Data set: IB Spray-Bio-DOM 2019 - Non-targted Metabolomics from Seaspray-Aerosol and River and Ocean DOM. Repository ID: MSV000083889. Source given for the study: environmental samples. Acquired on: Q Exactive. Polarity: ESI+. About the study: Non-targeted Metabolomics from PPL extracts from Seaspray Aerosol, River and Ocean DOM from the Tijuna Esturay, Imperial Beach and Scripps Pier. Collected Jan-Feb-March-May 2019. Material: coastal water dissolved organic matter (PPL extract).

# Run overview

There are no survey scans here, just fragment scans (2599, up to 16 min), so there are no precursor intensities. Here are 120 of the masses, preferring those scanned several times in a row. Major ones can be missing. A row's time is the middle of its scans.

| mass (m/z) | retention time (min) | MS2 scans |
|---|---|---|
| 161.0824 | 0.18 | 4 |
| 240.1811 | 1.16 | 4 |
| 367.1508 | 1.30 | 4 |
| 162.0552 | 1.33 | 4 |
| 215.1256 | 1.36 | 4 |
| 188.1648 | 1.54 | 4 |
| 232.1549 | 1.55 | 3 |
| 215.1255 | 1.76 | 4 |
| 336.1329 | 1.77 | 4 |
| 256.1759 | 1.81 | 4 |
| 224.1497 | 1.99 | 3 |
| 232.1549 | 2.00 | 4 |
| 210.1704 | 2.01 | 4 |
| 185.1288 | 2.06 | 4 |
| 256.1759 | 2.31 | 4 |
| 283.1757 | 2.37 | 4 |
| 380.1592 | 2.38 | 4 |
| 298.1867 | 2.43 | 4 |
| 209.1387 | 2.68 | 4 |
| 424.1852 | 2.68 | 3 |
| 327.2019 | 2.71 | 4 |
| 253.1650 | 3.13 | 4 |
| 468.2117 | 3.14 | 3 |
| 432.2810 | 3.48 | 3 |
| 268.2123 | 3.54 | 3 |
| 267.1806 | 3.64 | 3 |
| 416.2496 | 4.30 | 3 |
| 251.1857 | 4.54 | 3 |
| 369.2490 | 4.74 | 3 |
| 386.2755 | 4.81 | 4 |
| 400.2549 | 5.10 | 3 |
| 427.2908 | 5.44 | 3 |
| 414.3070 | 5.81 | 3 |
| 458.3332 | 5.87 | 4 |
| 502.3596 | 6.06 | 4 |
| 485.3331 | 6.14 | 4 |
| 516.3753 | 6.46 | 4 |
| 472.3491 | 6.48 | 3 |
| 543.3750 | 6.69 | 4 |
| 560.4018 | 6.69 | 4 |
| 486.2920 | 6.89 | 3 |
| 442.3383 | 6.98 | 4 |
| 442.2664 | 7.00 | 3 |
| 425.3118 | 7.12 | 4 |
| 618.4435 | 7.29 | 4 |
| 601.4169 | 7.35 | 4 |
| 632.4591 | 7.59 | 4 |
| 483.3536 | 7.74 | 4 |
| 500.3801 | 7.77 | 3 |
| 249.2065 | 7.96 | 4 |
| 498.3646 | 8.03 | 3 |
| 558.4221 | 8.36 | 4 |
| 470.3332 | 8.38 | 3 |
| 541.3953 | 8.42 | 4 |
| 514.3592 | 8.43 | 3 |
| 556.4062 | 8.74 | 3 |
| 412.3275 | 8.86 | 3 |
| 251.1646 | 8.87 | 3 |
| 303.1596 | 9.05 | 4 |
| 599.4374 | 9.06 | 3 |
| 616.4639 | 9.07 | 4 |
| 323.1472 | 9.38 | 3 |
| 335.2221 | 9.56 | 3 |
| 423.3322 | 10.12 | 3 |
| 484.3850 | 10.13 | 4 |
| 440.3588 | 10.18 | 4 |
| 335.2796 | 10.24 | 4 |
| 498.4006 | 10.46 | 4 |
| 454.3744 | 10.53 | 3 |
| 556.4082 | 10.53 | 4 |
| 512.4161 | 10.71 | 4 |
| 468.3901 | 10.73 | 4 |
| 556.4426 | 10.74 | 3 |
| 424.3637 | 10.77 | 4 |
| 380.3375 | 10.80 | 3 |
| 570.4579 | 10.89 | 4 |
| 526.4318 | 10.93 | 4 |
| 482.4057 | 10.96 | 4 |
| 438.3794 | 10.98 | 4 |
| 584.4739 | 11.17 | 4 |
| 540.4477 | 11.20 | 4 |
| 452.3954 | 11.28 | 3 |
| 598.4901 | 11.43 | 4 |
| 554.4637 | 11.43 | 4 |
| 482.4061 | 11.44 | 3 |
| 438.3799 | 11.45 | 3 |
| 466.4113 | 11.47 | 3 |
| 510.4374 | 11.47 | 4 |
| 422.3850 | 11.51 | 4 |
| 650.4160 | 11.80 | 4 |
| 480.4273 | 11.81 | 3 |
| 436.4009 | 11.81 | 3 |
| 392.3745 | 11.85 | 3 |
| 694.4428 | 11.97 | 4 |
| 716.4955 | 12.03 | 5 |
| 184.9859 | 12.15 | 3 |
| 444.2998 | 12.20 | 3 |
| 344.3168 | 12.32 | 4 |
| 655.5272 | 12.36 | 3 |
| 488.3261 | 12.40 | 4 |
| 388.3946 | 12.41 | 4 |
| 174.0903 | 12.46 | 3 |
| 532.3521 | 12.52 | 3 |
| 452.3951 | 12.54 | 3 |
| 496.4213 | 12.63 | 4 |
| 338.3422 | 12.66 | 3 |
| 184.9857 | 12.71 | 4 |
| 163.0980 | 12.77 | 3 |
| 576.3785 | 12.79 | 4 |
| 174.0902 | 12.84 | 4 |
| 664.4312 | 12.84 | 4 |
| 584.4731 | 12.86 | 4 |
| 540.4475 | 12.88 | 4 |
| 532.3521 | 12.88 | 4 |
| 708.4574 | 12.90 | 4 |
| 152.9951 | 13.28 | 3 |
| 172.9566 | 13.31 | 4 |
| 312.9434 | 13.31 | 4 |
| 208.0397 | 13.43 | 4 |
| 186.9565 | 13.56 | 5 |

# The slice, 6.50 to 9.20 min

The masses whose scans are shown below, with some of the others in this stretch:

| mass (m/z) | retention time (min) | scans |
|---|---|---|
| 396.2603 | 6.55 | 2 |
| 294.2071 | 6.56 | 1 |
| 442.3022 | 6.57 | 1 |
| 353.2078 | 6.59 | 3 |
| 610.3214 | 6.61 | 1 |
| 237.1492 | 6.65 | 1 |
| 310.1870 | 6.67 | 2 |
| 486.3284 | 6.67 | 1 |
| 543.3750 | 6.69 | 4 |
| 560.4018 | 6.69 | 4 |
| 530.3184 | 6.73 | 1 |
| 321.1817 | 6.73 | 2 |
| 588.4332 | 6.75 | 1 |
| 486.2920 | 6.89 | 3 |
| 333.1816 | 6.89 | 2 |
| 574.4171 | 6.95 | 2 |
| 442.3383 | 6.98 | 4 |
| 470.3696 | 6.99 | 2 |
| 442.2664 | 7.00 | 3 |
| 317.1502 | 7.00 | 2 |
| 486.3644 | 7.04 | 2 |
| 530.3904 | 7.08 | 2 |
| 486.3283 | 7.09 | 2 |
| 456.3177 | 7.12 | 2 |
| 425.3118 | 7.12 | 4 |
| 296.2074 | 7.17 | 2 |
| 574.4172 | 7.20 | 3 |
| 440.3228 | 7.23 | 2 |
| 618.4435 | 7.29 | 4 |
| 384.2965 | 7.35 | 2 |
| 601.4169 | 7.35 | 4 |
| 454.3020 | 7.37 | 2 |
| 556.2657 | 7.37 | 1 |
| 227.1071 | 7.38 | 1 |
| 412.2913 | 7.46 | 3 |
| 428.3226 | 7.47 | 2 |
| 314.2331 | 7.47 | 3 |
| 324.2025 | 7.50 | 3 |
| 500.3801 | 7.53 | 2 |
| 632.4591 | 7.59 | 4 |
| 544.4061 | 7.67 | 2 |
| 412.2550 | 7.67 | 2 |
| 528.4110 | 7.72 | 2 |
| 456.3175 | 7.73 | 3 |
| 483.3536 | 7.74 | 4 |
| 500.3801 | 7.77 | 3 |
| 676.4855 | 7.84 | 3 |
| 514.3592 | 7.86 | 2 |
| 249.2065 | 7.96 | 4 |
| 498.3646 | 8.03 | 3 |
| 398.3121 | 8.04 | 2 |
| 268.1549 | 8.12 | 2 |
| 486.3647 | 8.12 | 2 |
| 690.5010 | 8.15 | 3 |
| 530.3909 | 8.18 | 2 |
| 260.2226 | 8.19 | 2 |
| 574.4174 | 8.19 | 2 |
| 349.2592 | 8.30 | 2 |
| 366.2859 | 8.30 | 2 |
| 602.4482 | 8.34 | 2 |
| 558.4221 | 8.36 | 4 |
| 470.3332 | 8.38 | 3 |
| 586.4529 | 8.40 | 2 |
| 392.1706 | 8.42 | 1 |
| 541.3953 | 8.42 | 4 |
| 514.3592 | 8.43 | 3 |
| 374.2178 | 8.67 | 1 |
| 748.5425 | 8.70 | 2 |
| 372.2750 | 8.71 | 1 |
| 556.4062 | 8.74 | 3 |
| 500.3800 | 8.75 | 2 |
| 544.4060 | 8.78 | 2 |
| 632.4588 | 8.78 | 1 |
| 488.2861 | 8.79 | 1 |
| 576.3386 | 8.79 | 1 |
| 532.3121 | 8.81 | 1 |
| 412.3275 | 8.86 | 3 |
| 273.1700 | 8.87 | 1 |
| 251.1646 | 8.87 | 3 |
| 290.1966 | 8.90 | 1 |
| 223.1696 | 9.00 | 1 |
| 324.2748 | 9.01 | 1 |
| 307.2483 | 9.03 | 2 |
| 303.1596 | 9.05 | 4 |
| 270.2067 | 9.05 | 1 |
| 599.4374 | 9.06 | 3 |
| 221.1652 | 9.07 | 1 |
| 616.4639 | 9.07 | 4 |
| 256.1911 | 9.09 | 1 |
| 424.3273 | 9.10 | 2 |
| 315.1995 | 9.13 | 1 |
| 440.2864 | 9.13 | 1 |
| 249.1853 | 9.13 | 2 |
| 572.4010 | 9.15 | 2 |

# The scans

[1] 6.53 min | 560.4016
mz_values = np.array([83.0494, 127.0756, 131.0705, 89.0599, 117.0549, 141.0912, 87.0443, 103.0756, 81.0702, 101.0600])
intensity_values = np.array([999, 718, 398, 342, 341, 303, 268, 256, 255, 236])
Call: C26H58NO11+; most likely C26H54O11 as [M+NH4]+. No structure assigned.
Annotated peaks:
m/z 81.0702 C6H9+
m/z 83.0494 C5H7O+
m/z 87.0443 C4H7O2+
m/z 89.0599 C4H9O2+
m/z 101.0600 C5H9O2+
m/z 103.0756 C5H11O2+
m/z 117.0549 C5H9O3+
m/z 127.0756 C7H11O2+
m/z 131.0705 C6H11O3+
m/z 141.0912 C8H13O2+

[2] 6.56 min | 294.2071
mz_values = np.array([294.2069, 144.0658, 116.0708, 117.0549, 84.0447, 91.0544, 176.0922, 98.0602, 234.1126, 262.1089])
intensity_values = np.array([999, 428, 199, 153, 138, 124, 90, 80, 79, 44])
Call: The ion is C17H28NO3+.
Annotated peaks:
m/z 84.0447 C4H6NO+
m/z 91.0544 C7H7+
m/z 98.0602 C5H8NO+ (loss of C12H20O2)
m/z 116.0708 C5H10NO2+ (loss of C12H18O)
m/z 117.0549 C5H9O3+ (loss of C12H19N)
m/z 144.0658 C6H10NO3+ (loss of C11H18)
m/z 294.2069 precursor

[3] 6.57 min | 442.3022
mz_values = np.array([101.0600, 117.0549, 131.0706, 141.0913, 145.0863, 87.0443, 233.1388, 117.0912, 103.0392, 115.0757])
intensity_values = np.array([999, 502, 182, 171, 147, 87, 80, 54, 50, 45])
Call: C20H44NO9+; most likely C20H40O9 as [M+NH4]+. No structure assigned.
Annotated peaks:
m/z 87.0443 C4H7O2+
m/z 101.0600 C5H9O2+
m/z 103.0392 C4H7O3+
m/z 115.0757 C6H11O2+
m/z 117.0549 C5H9O3+
m/z 117.0912 C6H13O2+
m/z 131.0706 C6H11O3+
m/z 141.0913 C8H13O2+
m/z 145.0863 C7H13O3+
m/z 233.1388 C11H21O5+

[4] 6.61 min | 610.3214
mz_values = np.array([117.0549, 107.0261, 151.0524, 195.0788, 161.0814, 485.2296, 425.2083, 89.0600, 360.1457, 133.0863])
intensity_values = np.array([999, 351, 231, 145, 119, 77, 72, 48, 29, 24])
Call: By mass alone: 161.0814 C7H13O4+, 117.0549 C5H9O3+.

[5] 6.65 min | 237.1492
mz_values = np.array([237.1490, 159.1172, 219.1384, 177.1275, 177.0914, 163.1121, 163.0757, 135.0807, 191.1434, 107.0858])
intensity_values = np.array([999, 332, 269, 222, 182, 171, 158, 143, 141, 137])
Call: C14H21O3+; most likely C14H20O3 as [M+H]+. No structure assigned.
Annotated peaks:
m/z 107.0858 C8H11+ (loss of C6H10O3)
m/z 135.0807 C9H11O+ (loss of C5H10O2)
m/z 159.1172 C12H15+ (loss of C2H6O3)
m/z 163.0757 C10H11O2+ (loss of C4H10O)
m/z 163.1121 C11H15O+ (loss of C3H6O2)
m/z 177.0914 C11H13O2+ (loss of C3H8O)
m/z 177.1275 C12H17O+ (loss of C2H4O2)
m/z 191.1434 C13H19O+ (loss of CH2O2)
m/z 219.1384 C14H19O2+ (loss of H2O)
m/z 237.1490 precursor

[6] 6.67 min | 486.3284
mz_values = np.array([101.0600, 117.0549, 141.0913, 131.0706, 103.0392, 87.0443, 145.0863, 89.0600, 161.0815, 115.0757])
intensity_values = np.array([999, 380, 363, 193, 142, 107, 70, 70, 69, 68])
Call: C22H48NO10+; most likely C22H44O10 as [M+NH4]+. No structure assigned. Likely class: Carboxylic acids and derivatives.
Annotated peaks:
m/z 87.0443 C4H7O2+
m/z 89.0600 C4H9O2+
m/z 101.0600 C5H9O2+
m/z 103.0392 C4H7O3+
m/z 115.0757 C6H11O2+
m/z 117.0549 C5H9O3+
m/z 131.0706 C6H11O3+
m/z 141.0913 C8H13O2+
m/z 145.0863 C7H13O3+
m/z 161.0815 C7H13O4+

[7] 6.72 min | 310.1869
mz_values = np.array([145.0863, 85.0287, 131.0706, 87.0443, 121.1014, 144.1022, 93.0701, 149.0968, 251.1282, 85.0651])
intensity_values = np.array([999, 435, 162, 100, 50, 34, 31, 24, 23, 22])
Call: C13H28NO7+; most likely C13H24O7 as [M+NH4]+. No structure assigned.
Possible structures for C13H24O7 [M+NH4]+ (probability):
COC1CC(OC2C(O)CC(O)OC2C)OC(C)C1O 0.23
COC1CC(O)OC(C)C1OC1CC(O)C(O)C(C)O1 (in silico) 0.04
COC1CC(O)C(OC2CC(O)C(O)C(C)O2)C(C)O1 (in silico) 0.03
not listed 0.70
Annotated peaks:
m/z 85.0287 C4H5O2+
m/z 87.0443 C4H7O2+
m/z 121.1014 C9H13+
m/z 131.0706 C6H11O3+ (loss of C7H17NO4)
m/z 145.0863 C7H13O3+ (loss of C6H15NO4)

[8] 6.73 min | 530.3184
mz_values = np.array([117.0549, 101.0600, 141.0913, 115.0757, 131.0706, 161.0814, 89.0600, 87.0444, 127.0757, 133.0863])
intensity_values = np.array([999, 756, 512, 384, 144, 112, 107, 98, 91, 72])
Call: C23H48NO12+; most likely C23H44O12 as [M+NH4]+. No structure assigned.
Possible structures for C23H44O12 [M+NH4]+ (probability):
C=COCCOCCOCCOCCOCCOCCOCCOCCOCCOCC(=O)OC 0.17
not listed 0.83
Annotated peaks:
m/z 87.0444 C4H7O2+
m/z 89.0600 C4H9O2+
m/z 101.0600 C5H9O2+
m/z 115.0757 C6H11O2+
m/z 117.0549 C5H9O3+
m/z 127.0757 C7H11O2+
m/z 131.0706 C6H11O3+
m/z 141.0913 C8H13O2+
m/z 161.0814 C7H13O4+

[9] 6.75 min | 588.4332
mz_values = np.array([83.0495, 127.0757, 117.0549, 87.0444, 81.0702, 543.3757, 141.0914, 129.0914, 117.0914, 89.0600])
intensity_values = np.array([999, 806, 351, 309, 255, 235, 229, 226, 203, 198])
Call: Tentative composition C28H62NO11+. The call may need more than this one scan.
Annotated peaks:
m/z 81.0702 C6H9+
m/z 83.0495 C5H7O+
m/z 87.0444 C4H7O2+
m/z 89.0600 C4H9O2+
m/z 117.0549 C5H9O3+
m/z 117.0914 C6H13O2+
m/z 127.0757 C7H11O2+
m/z 129.0914 C7H13O2+
m/z 141.0914 C8H13O2+
m/z 543.3757 C26H55O11+ (loss of C2H7N)

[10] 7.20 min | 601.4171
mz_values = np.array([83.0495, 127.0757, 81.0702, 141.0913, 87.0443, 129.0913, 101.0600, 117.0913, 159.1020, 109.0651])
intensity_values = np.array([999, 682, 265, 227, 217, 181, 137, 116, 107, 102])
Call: Tentative composition C29H61O12+.
Annotated peaks:
m/z 81.0702 C6H9+
m/z 83.0495 C5H7O+
m/z 87.0443 C4H7O2+
m/z 101.0600 C5H9O2+
m/z 109.0651 C7H9O+
m/z 117.0913 C6H13O2+
m/z 127.0757 C7H11O2+
m/z 129.0913 C7H13O2+
m/z 141.0913 C8H13O2+
m/z 159.1020 C8H15O3+

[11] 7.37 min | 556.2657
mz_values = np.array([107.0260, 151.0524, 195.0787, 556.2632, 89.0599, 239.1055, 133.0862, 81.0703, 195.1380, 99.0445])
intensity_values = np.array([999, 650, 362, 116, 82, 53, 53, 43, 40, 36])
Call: By mass alone: 89.0599 C4H9O2+.

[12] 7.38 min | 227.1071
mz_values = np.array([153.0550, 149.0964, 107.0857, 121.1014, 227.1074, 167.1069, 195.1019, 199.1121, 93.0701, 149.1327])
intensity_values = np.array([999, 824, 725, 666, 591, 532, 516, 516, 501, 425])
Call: Tentative composition C15H15O2+.
Annotated peaks:
m/z 93.0701 C7H9+ (loss of C8H6O2)
m/z 107.0857 C8H11+ (loss of C7H4O2)
m/z 199.1121 C14H15O+ (loss of CO)
m/z 227.1074 precursor

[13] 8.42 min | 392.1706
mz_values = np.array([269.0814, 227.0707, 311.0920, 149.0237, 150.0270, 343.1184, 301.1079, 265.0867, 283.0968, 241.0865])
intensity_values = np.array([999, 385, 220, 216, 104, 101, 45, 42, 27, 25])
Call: C20H26NO7+; most likely C20H22O7 as [M+NH4]+. No structure assigned. Much of the strong signal is not assigned to this ion.

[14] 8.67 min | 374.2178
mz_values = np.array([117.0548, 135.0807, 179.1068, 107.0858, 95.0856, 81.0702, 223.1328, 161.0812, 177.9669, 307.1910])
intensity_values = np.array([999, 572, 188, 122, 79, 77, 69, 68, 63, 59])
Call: C18H32NO7+; most likely C18H28O7 as [M+NH4]+. No structure assigned.
Annotated peaks:
m/z 81.0702 C6H9+
m/z 95.0856 C7H11+
m/z 107.0858 C8H11+
m/z 117.0548 C5H9O3+
m/z 135.0807 C9H11O+
m/z 161.0812 C7H13O4+
m/z 179.1068 C11H15O2+ (loss of C7H17NO5)
m/z 223.1328 C13H19O3+ (loss of C5H13NO4)

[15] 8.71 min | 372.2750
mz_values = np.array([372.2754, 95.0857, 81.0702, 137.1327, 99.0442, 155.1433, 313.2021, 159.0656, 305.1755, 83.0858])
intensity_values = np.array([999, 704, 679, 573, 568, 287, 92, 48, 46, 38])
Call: The ion is C20H38NO5+.
Annotated peaks:
m/z 81.0702 C6H9+
m/z 83.0858 C6H11+
m/z 95.0857 C7H11+
m/z 99.0442 C5H7O2+
m/z 137.1327 C10H17+
m/z 155.1433 C10H19O+
m/z 159.0656 C7H11O4+
m/z 313.2021 C17H29O5+ (loss of C3H9N)
m/z 372.2754 precursor

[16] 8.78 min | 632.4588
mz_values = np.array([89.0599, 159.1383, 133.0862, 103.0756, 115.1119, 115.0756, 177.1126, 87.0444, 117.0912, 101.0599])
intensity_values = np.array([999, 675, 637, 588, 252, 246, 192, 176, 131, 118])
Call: C30H66NO12+; most likely C30H62O12 as [M+NH4]+. No structure assigned. Likely class: Organooxygen compounds.
Annotated peaks:
m/z 87.0444 C4H7O2+
m/z 89.0599 C4H9O2+
m/z 101.0599 C5H9O2+
m/z 103.0756 C5H11O2+
m/z 115.0756 C6H11O2+
m/z 115.1119 C7H15O+
m/z 117.0912 C6H13O2+
m/z 159.1383 C9H19O2+
m/z 177.1126 C8H17O4+

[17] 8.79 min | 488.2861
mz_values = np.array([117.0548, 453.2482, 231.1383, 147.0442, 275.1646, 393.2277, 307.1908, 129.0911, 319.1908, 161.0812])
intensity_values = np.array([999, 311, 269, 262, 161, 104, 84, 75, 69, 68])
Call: C24H42NO9+; most likely C24H38O9 as [M+NH4]+. No structure assigned.
Annotated peaks:
m/z 117.0548 C5H9O3+
m/z 129.0911 C7H13O2+
m/z 147.0442 C9H7O2+
m/z 161.0812 C7H13O4+
m/z 231.1383 C15H19O2+
m/z 307.1908 C18H27O4+ (loss of C6H15NO5)
m/z 393.2277 C22H33O6+
m/z 453.2482 C24H37O8+ (loss of H2O + NH3)

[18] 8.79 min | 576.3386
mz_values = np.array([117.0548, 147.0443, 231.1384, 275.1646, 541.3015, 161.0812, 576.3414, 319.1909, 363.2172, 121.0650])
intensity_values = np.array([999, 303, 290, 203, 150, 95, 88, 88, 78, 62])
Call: C28H50NO11+; most likely C28H46O11 as [M+NH4]+. No structure assigned.
Annotated peaks:
m/z 117.0548 C5H9O3+
m/z 121.0650 C8H9O+
m/z 147.0443 C9H7O2+
m/z 161.0812 C7H13O4+
m/z 231.1384 C15H19O2+
m/z 275.1646 C17H23O3+
m/z 541.3015 C28H45O10+ (loss of H2O + NH3)
m/z 576.3414 precursor

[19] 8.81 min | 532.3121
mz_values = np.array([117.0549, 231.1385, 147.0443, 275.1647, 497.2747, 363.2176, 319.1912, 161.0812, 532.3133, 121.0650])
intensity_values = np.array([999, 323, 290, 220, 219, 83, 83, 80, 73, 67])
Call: C26H46NO10+; most likely C26H42O10 as [M+NH4]+. No structure assigned.
Annotated peaks:
m/z 117.0549 C5H9O3+
m/z 121.0650 C8H9O+
m/z 147.0443 C9H7O2+
m/z 161.0812 C7H13O4+
m/z 231.1385 C15H19O2+
m/z 275.1647 C17H23O3+
m/z 497.2747 C26H41O9+ (loss of H2O + NH3)
m/z 532.3133 precursor

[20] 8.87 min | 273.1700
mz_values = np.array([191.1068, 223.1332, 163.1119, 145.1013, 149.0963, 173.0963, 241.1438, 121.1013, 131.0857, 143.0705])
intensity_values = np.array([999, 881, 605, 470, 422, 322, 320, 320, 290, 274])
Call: C14H25O5+; most likely C14H24O5 as [M+H]+. No structure assigned.
Annotated peaks:
m/z 121.1013 C9H13+ (loss of C5H12O5)
m/z 131.0857 C10H11+
m/z 143.0705 C7H11O3+ (loss of C7H14O2)
m/z 145.1013 C11H13+
m/z 149.0963 C10H13O+
m/z 163.1119 C11H15O+
m/z 173.0963 C12H13O+
m/z 191.1068 C12H15O2+
m/z 223.1332 C13H19O3+
m/z 241.1438 C13H21O4+ (loss of CH4O)

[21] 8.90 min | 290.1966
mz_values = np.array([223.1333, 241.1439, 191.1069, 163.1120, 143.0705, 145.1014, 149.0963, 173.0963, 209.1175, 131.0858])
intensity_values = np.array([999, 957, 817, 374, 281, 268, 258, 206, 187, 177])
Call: Appears at about the same time as scan 20, and the two masses fit one molecule, C14H24O5, as [M+H]+ there and [M+NH4]+ here. The ion is then C14H28NO5+.
Annotated peaks:
m/z 131.0858 C10H11+
m/z 143.0705 C7H11O3+ (loss of C7H17NO2)
m/z 145.1014 C11H13+
m/z 149.0963 C10H13O+
m/z 163.1120 C11H15O+
m/z 173.0963 C12H13O+
m/z 191.1069 C12H15O2+
m/z 209.1175 C12H17O3+
m/z 223.1333 C13H19O3+
m/z 241.1439 C13H21O4+

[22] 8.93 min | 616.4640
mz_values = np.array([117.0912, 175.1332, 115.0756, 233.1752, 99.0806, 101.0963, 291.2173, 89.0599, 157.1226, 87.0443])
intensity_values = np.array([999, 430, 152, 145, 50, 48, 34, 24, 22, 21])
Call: [M+NH4]+ of C30H62O11: PPG (10), CC(O)COC(C)COC(C)COC(C)COC(C)COC(C)COC(C)COC(C)COC(C)COC(C)CO, or an isomer much like it. Likely class: Organooxygen compounds.
Possible structures for C30H62O11 [M+NH4]+ (probability):
PPG (10), CC(O)COC(C)COC(C)COC(C)COC(C)COC(C)COC(C)COC(C)COC(C)COC(C)CO 0.48
CC(O)COC(C)COC(C)COC(C)COC(C)COCC(C)OCC(C)OCC(C)OCC(C)OCC(C)O 0.10
not listed 0.42
Annotated peaks:
m/z 99.0806 C6H11O+
m/z 101.0963 C6H13O+
m/z 115.0756 C6H11O2+
m/z 117.0912 C6H13O2+
m/z 175.1332 C9H19O3+
m/z 233.1752 C12H25O4+

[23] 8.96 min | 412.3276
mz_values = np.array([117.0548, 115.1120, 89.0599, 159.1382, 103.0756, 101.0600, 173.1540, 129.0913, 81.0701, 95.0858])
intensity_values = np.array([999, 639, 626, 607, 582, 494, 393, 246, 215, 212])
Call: C20H46NO7+; most likely C20H42O7 as [M+NH4]+. No structure assigned. Likely class: Organooxygen compounds. A better scan would help confirm this.
Annotated peaks:
m/z 81.0701 C6H9+
m/z 89.0599 C4H9O2+
m/z 95.0858 C7H11+
m/z 101.0600 C5H9O2+
m/z 103.0756 C5H11O2+
m/z 115.1120 C7H15O+
m/z 117.0548 C5H9O3+
m/z 129.0913 C7H13O2+
m/z 159.1382 C9H19O2+
m/z 173.1540 C10H21O2+

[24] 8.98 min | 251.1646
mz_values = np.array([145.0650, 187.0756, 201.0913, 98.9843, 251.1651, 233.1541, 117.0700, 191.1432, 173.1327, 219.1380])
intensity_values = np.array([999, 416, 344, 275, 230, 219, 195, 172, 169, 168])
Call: C15H23O3+; most likely C15H22O3 as [M+H]+. No structure assigned.
Annotated peaks:
m/z 117.0700 C9H9+ (loss of C6H14O3)
m/z 173.1327 C13H17+ (loss of C2H6O3)
m/z 191.1432 C13H19O+ (loss of C2H4O2)
m/z 219.1380 C14H19O2+ (loss of CH4O)
m/z 233.1541 C15H21O2+ (loss of H2O)
m/z 251.1651 precursor

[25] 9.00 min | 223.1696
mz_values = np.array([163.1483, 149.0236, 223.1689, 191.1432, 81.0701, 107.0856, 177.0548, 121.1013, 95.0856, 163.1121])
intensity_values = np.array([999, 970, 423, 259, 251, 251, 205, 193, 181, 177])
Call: The ion is C14H23O2+.
Annotated peaks:
m/z 81.0701 C6H9+ (loss of C8H14O2)
m/z 95.0856 C7H11+ (loss of C7H12O2)
m/z 107.0856 C8H11+ (loss of C6H12O2)
m/z 121.1013 C9H13+ (loss of C5H10O2)
m/z 163.1121 C11H15O+ (loss of C3H8O)
m/z 163.1483 C12H19+ (loss of C2H4O2)
m/z 191.1432 C13H19O+ (loss of CH4O)
m/z 223.1689 precursor

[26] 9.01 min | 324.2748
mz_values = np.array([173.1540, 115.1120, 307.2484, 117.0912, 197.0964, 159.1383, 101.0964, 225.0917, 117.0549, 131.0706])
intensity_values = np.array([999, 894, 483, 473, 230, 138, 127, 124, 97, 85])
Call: C16H38NO5+; most likely C16H34O5 as [M+NH4]+. No structure assigned. Likely class: Organooxygen compounds.
Possible structures for C16H34O5 [M+NH4]+ (probability):
3-[3-[3-(3-butoxypropoxy)propoxy]propoxy]propan-1-ol, CCCCOCCCOCCCOCCCOCCCO 0.10
CCCCOCC(C)OCC(C)OCC(C)OCC(C)O 0.09
not listed 0.81
Annotated peaks:
m/z 101.0964 C6H13O+
m/z 115.1120 C7H15O+
m/z 117.0549 C5H9O3+
m/z 117.0912 C6H13O2+
m/z 131.0706 C6H11O3+
m/z 159.1383 C9H19O2+
m/z 173.1540 C10H21O2+
m/z 307.2484 C16H35O5+ (loss of NH3)

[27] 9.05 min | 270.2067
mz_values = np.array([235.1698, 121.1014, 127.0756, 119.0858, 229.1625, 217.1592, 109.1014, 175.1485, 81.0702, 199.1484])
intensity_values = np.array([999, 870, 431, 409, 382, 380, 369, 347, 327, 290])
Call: The ion is C15H28NO3+.
Annotated peaks:
m/z 81.0702 C6H9+ (loss of C9H19NO3)
m/z 109.1014 C8H13+ (loss of C7H15NO3)
m/z 119.0858 C9H11+
m/z 121.1014 C9H13+ (loss of C6H15NO3)
m/z 127.0756 C7H11O2+ (loss of C8H17NO)
m/z 175.1485 C13H19+
m/z 199.1484 C15H19+
m/z 217.1592 C15H21O+ (loss of 2 H2O + NH3)
m/z 235.1698 C15H23O2+ (loss of H2O + NH3)

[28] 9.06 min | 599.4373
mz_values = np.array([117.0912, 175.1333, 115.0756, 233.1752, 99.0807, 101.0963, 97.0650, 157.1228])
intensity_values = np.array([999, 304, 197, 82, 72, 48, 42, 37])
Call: Comes out with scan 22, and the two masses fit one molecule, C30H62O11, as [M+NH4]+ there and [M+H]+ here. Tentatively PPG (10), CC(O)COC(C)COC(C)COC(C)COC(C)COC(C)COC(C)COC(C)COC(C)COC(C)CO (C30H62O11, [M+H]+). Likely class: Organooxygen compounds.
Possible structures for C30H62O11 [M+H]+ (probability):
PPG (10), CC(O)COC(C)COC(C)COC(C)COC(C)COC(C)COC(C)COC(C)COC(C)COC(C)CO 0.51
CC(O)COC(C)COC(C)COC(C)COC(C)COCC(C)OCC(C)OCC(C)OCC(C)OCC(C)O 0.09
not listed 0.40
Annotated peaks:
m/z 97.0650 C6H9O+
m/z 99.0807 C6H11O+
m/z 101.0963 C6H13O+
m/z 115.0756 C6H11O2+
m/z 117.0912 C6H13O2+
m/z 175.1333 C9H19O3+
m/z 233.1752 C12H25O4+

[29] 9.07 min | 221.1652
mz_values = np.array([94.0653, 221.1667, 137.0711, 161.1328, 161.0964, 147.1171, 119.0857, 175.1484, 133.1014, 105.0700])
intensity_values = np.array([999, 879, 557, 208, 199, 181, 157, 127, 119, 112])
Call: C13H21N2O+; most likely C13H20N2O as [M+H]+. No structure assigned. Likely class: Benzene and substituted derivatives.
Annotated peaks:
m/z 94.0653 C6H8N+ (loss of C7H13NO)
m/z 105.0700 C8H9+ (loss of C5H12N2O)
m/z 119.0857 C9H11+ (loss of C4H10N2O)
m/z 137.0711 C7H9N2O+ (loss of C6H12)
m/z 147.1171 C11H15+ (loss of C2H6N2O)
m/z 161.0964 C11H13O+ (loss of C2H8N2)
m/z 161.1328 C12H17+ (loss of CH4N2O)
m/z 221.1667 precursor

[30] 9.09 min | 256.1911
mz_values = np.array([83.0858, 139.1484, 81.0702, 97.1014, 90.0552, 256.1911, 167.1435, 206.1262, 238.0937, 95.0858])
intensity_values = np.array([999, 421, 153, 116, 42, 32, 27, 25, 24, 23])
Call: The ion is C14H26NO3+. Likely class: Carboxylic acids and derivatives.
Annotated peaks:
m/z 81.0702 C6H9+ (loss of C8H17NO3)
m/z 83.0858 C6H11+ (loss of C8H15NO3)
m/z 90.0552 C3H8NO2+ (loss of C11H18O)
m/z 97.1014 C7H13+ (loss of C7H13NO3)
m/z 139.1484 C10H19+ (loss of C4H7NO3)
m/z 256.1911 precursor

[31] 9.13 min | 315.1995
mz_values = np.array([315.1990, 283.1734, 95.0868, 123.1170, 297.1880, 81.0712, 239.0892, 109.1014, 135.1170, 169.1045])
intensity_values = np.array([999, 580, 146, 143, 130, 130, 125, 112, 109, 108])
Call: The ion is best explained as C17H31O3S+.
Annotated peaks:
m/z 109.1014 C8H13+
m/z 123.1170 C9H15+ (loss of C8H16O3S)
m/z 135.1170 C10H15+ (loss of C7H16O3S)
m/z 169.1045 C10H17S+ (loss of C7H14O3)
m/z 283.1734 C16H27O2S+ (loss of CH4O)
m/z 297.1880 C17H29O2S+ (loss of H2O)
m/z 315.1990 precursor

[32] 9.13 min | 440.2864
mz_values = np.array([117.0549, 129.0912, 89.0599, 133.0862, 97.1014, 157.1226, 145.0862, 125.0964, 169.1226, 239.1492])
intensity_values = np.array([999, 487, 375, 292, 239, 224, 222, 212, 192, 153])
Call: C20H42NO9+; most likely C20H38O9 as [M+NH4]+. No structure assigned.
Annotated peaks:
m/z 89.0599 C4H9O2+
m/z 97.1014 C7H13+
m/z 117.0549 C5H9O3+
m/z 125.0964 C8H13O+
m/z 129.0912 C7H13O2+
m/z 145.0862 C7H13O3+
m/z 157.1226 C9H17O2+
m/z 169.1226 C10H17O2+
m/z 239.1492 C10H23O6+

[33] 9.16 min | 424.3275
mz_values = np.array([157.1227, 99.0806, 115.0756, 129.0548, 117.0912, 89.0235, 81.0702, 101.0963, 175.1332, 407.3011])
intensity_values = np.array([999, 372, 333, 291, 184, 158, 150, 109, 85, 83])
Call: Tentatively C=CCOCC(C)OCC(C)OCC(C)OCC(C)OCC(C)OCC(C)O (C21H42O7, [M+NH4]+). Likely class: Organooxygen compounds.
Possible structures for C21H42O7 [M+NH4]+ (probability):
C=CCOCC(C)OCC(C)OCC(C)OCC(C)OCC(C)OCC(C)O 0.60
not listed 0.40
Annotated peaks:
m/z 81.0702 C6H9+
m/z 89.0235 C3H5O3+
m/z 99.0806 C6H11O+
m/z 101.0963 C6H13O+
m/z 115.0756 C6H11O2+
m/z 117.0912 C6H13O2+
m/z 129.0548 C6H9O3+
m/z 157.1227 C9H17O2+
m/z 175.1332 C9H19O3+
m/z 407.3011 C21H43O7+ (loss of NH3)

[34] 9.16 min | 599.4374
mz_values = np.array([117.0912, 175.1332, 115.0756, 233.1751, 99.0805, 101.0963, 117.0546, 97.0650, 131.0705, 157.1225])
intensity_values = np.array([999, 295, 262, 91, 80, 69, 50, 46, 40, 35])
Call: This mass peaks at the same time as that of scan 22, and the two masses fit one molecule, C30H62O11, as [M+NH4]+ there and [M+H]+ here. Tentatively PPG (10), CC(O)COC(C)COC(C)COC(C)COC(C)COC(C)COC(C)COC(C)COC(C)COC(C)CO (C30H62O11, [M+H]+). Likely class: Organooxygen compounds.
Possible structures for C30H62O11 [M+H]+ (probability):
PPG (10), CC(O)COC(C)COC(C)COC(C)COC(C)COC(C)COC(C)COC(C)COC(C)COC(C)CO 0.51
CC(O)COC(C)COC(C)COC(C)COC(C)COCC(C)OCC(C)OCC(C)OCC(C)OCC(C)O 0.09
not listed 0.40
Annotated peaks:
m/z 97.0650 C6H9O+
m/z 99.0805 C6H11O+
m/z 101.0963 C6H13O+
m/z 115.0756 C6H11O2+
m/z 117.0546 C5H9O3+
m/z 117.0912 C6H13O2+
m/z 175.1332 C9H19O3+
m/z 233.1751 C12H25O4+

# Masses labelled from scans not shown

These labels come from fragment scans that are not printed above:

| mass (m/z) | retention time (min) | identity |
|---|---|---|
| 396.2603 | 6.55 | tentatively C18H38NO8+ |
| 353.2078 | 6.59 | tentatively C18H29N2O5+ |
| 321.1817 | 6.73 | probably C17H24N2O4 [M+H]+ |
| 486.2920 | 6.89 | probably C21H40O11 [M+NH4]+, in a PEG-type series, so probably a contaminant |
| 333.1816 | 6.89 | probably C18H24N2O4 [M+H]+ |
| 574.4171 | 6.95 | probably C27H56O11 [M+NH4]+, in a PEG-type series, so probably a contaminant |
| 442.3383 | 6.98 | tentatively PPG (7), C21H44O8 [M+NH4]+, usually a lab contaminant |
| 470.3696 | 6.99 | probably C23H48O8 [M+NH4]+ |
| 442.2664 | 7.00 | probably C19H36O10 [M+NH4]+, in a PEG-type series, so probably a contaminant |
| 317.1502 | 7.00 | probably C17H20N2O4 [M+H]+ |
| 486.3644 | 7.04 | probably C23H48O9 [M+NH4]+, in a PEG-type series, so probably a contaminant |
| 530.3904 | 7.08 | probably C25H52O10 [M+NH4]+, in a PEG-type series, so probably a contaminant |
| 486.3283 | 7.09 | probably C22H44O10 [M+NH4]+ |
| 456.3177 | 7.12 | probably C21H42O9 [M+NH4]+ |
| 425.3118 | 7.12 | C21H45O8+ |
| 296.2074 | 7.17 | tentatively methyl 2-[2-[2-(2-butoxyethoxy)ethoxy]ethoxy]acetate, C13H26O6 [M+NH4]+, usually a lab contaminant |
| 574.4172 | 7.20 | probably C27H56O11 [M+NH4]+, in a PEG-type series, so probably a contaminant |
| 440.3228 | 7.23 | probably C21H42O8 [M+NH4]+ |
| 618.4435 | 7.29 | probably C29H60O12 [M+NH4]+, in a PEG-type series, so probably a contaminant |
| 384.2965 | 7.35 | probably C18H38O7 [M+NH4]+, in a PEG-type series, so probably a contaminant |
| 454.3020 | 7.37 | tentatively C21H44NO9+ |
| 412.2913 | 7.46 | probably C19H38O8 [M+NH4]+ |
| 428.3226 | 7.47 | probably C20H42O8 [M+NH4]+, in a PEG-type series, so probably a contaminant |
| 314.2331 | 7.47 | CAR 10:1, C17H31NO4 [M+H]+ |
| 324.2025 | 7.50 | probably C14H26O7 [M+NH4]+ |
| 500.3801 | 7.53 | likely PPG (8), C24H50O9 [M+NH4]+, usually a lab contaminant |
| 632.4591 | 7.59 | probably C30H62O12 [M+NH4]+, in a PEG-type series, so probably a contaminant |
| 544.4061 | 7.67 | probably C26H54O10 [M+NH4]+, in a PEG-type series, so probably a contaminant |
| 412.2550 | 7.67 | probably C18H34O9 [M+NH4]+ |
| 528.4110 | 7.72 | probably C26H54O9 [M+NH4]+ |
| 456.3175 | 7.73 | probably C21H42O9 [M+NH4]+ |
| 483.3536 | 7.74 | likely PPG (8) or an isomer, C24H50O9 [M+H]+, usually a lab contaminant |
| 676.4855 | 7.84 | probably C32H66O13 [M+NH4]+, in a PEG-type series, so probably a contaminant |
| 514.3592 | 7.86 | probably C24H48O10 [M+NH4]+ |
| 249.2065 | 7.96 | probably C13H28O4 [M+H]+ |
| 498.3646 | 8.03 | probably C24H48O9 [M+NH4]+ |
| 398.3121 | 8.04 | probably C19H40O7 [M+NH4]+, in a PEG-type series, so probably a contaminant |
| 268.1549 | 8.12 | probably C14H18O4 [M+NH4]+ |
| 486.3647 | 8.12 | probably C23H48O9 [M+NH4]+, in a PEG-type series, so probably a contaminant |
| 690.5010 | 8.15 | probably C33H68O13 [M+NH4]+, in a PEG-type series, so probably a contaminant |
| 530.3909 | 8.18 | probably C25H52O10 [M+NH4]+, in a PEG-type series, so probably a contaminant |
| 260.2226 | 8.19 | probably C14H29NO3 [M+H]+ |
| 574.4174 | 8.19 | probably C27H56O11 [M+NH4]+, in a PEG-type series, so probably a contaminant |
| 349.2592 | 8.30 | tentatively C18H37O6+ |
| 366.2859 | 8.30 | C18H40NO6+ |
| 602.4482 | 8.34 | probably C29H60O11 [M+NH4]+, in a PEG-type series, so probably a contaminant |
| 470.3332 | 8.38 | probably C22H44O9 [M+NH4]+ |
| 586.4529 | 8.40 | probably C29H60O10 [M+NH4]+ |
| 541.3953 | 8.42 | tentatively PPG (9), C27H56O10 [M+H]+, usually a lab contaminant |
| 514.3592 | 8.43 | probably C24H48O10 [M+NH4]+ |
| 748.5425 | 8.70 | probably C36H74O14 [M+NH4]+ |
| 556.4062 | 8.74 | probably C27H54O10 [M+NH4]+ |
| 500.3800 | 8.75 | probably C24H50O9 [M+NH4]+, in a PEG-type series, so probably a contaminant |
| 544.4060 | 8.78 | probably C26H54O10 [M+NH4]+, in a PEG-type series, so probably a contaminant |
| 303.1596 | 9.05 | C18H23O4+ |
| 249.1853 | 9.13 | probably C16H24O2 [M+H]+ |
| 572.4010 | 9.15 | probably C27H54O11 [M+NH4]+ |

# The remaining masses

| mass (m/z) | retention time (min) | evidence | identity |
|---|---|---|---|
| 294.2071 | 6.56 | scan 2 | C17H28NO3+ |
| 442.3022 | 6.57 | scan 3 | probably C20H40O9 [M+NH4]+ |
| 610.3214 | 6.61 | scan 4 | not assigned |
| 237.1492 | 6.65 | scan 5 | probably C14H20O3 [M+H]+ |
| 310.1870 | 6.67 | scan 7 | probably C13H24O7 [M+NH4]+, in a PEG-type series, so probably a contaminant |
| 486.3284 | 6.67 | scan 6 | probably C22H44O10 [M+NH4]+ |
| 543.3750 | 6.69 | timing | probably [M+H]+ of the molecule that gives 560.4018 (C26H54O11), in a PEG-type series, so probably a contaminant |
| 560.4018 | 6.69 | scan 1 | probably C26H54O11 [M+NH4]+, in a PEG-type series, so probably a contaminant |
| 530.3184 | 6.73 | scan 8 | probably C23H44O12 [M+NH4]+, in a PEG-type series, so probably a contaminant |
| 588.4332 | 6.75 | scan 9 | tentatively C28H62NO11+ |
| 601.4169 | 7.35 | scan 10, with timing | probably [M+H]+ of the molecule that gives 618.4435 (C29H60O12), in a PEG-type series, so probably a contaminant |
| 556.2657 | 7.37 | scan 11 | not assigned |
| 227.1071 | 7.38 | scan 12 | tentatively C15H15O2+ |
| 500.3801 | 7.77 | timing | probably [M+NH4]+ of the molecule that gives 483.3536 (likely PPG (8) or an isomer), usually a lab contaminant |
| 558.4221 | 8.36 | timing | probably [M+NH4]+ of the molecule that gives 541.3953 (tentatively PPG (9)), usually a lab contaminant |
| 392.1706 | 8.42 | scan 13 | probably C20H22O7 [M+NH4]+ (the spectrum may be mixed) |
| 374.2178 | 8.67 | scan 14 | probably C18H28O7 [M+NH4]+ |
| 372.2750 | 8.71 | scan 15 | C20H38NO5+ |
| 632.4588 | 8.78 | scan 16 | probably C30H62O12 [M+NH4]+, in a PEG-type series, so probably a contaminant |
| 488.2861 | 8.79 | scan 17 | probably C24H38O9 [M+NH4]+, in a PEG-type series, so probably a contaminant |
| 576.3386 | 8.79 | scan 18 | probably C28H46O11 [M+NH4]+, in a PEG-type series, so probably a contaminant |
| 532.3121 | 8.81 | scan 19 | probably C26H42O10 [M+NH4]+, in a PEG-type series, so probably a contaminant |
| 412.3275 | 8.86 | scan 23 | probably C20H42O7 [M+NH4]+, in a PEG-type series, so probably a contaminant |
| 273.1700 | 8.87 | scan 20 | probably C14H24O5 [M+H]+ |
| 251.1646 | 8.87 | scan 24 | probably C15H22O3 [M+H]+ |
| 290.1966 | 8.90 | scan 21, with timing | probably [M+NH4]+ of the molecule that gives 273.1700 (C14H24O5) |
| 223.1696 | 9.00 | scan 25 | C14H23O2+ |
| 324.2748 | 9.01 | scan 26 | probably C16H34O5 [M+NH4]+, in a PEG-type series, so probably a contaminant |
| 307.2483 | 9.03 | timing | probably [M+H]+ of the molecule that gives 324.2748 (C16H34O5), in a PEG-type series, so probably a contaminant |
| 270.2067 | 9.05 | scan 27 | C15H28NO3+ |
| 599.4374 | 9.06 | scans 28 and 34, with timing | probably [M+H]+ of the molecule that gives 616.4639 (PPG (10) or an isomer), usually a lab contaminant |
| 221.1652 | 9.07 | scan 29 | probably C13H20N2O [M+H]+ |
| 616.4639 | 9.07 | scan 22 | PPG (10) or an isomer, C30H62O11 [M+NH4]+, usually a lab contaminant |
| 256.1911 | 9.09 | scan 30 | C14H26NO3+ |
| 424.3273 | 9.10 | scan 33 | tentatively C=CCOCC(C)OCC(C)OCC(C)OCC(C)OCC(C)OCC(C)O, C21H42O7 [M+NH4]+, usually a lab contaminant |
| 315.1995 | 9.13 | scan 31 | C17H31O3S+ |
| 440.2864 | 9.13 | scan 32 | probably C20H38O9 [M+NH4]+ |

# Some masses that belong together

- At 6.69 min, 2 masses probably come from one molecule, C26H54O11, in a PEG-type series, so probably a contaminant: 560.4018 [M+NH4]+ and 543.3750 [M+H]+.
- At 7.29 min, 2 masses probably come from one molecule, C29H60O12, in a PEG-type series, so probably a contaminant: 618.4435 [M+NH4]+ and 601.4169 [M+H]+.
- At 7.74 min, 2 masses probably come from one molecule, likely PPG (8) or an isomer (C24H50O9), usually a lab contaminant: 483.3536 [M+H]+ and 500.3801 [M+NH4]+.
- At 8.42 min, 2 masses probably come from one molecule, tentatively PPG (9) (C27H56O10), usually a lab contaminant: 541.3953 [M+H]+ and 558.4221 [M+NH4]+.
- At 8.87 min, 2 masses probably come from one molecule, C14H24O5: 273.1700 [M+H]+ and 290.1966 [M+NH4]+.
- At 9.01 min, 2 masses probably come from one molecule, C16H34O5, in a PEG-type series, so probably a contaminant: 324.2748 [M+NH4]+ and 307.2483 [M+H]+.
- At 9.07 min, 2 masses probably come from one molecule, PPG (10) or an isomer (C30H62O11), usually a lab contaminant: 616.4639 [M+NH4]+ and 599.4374 [M+H]+.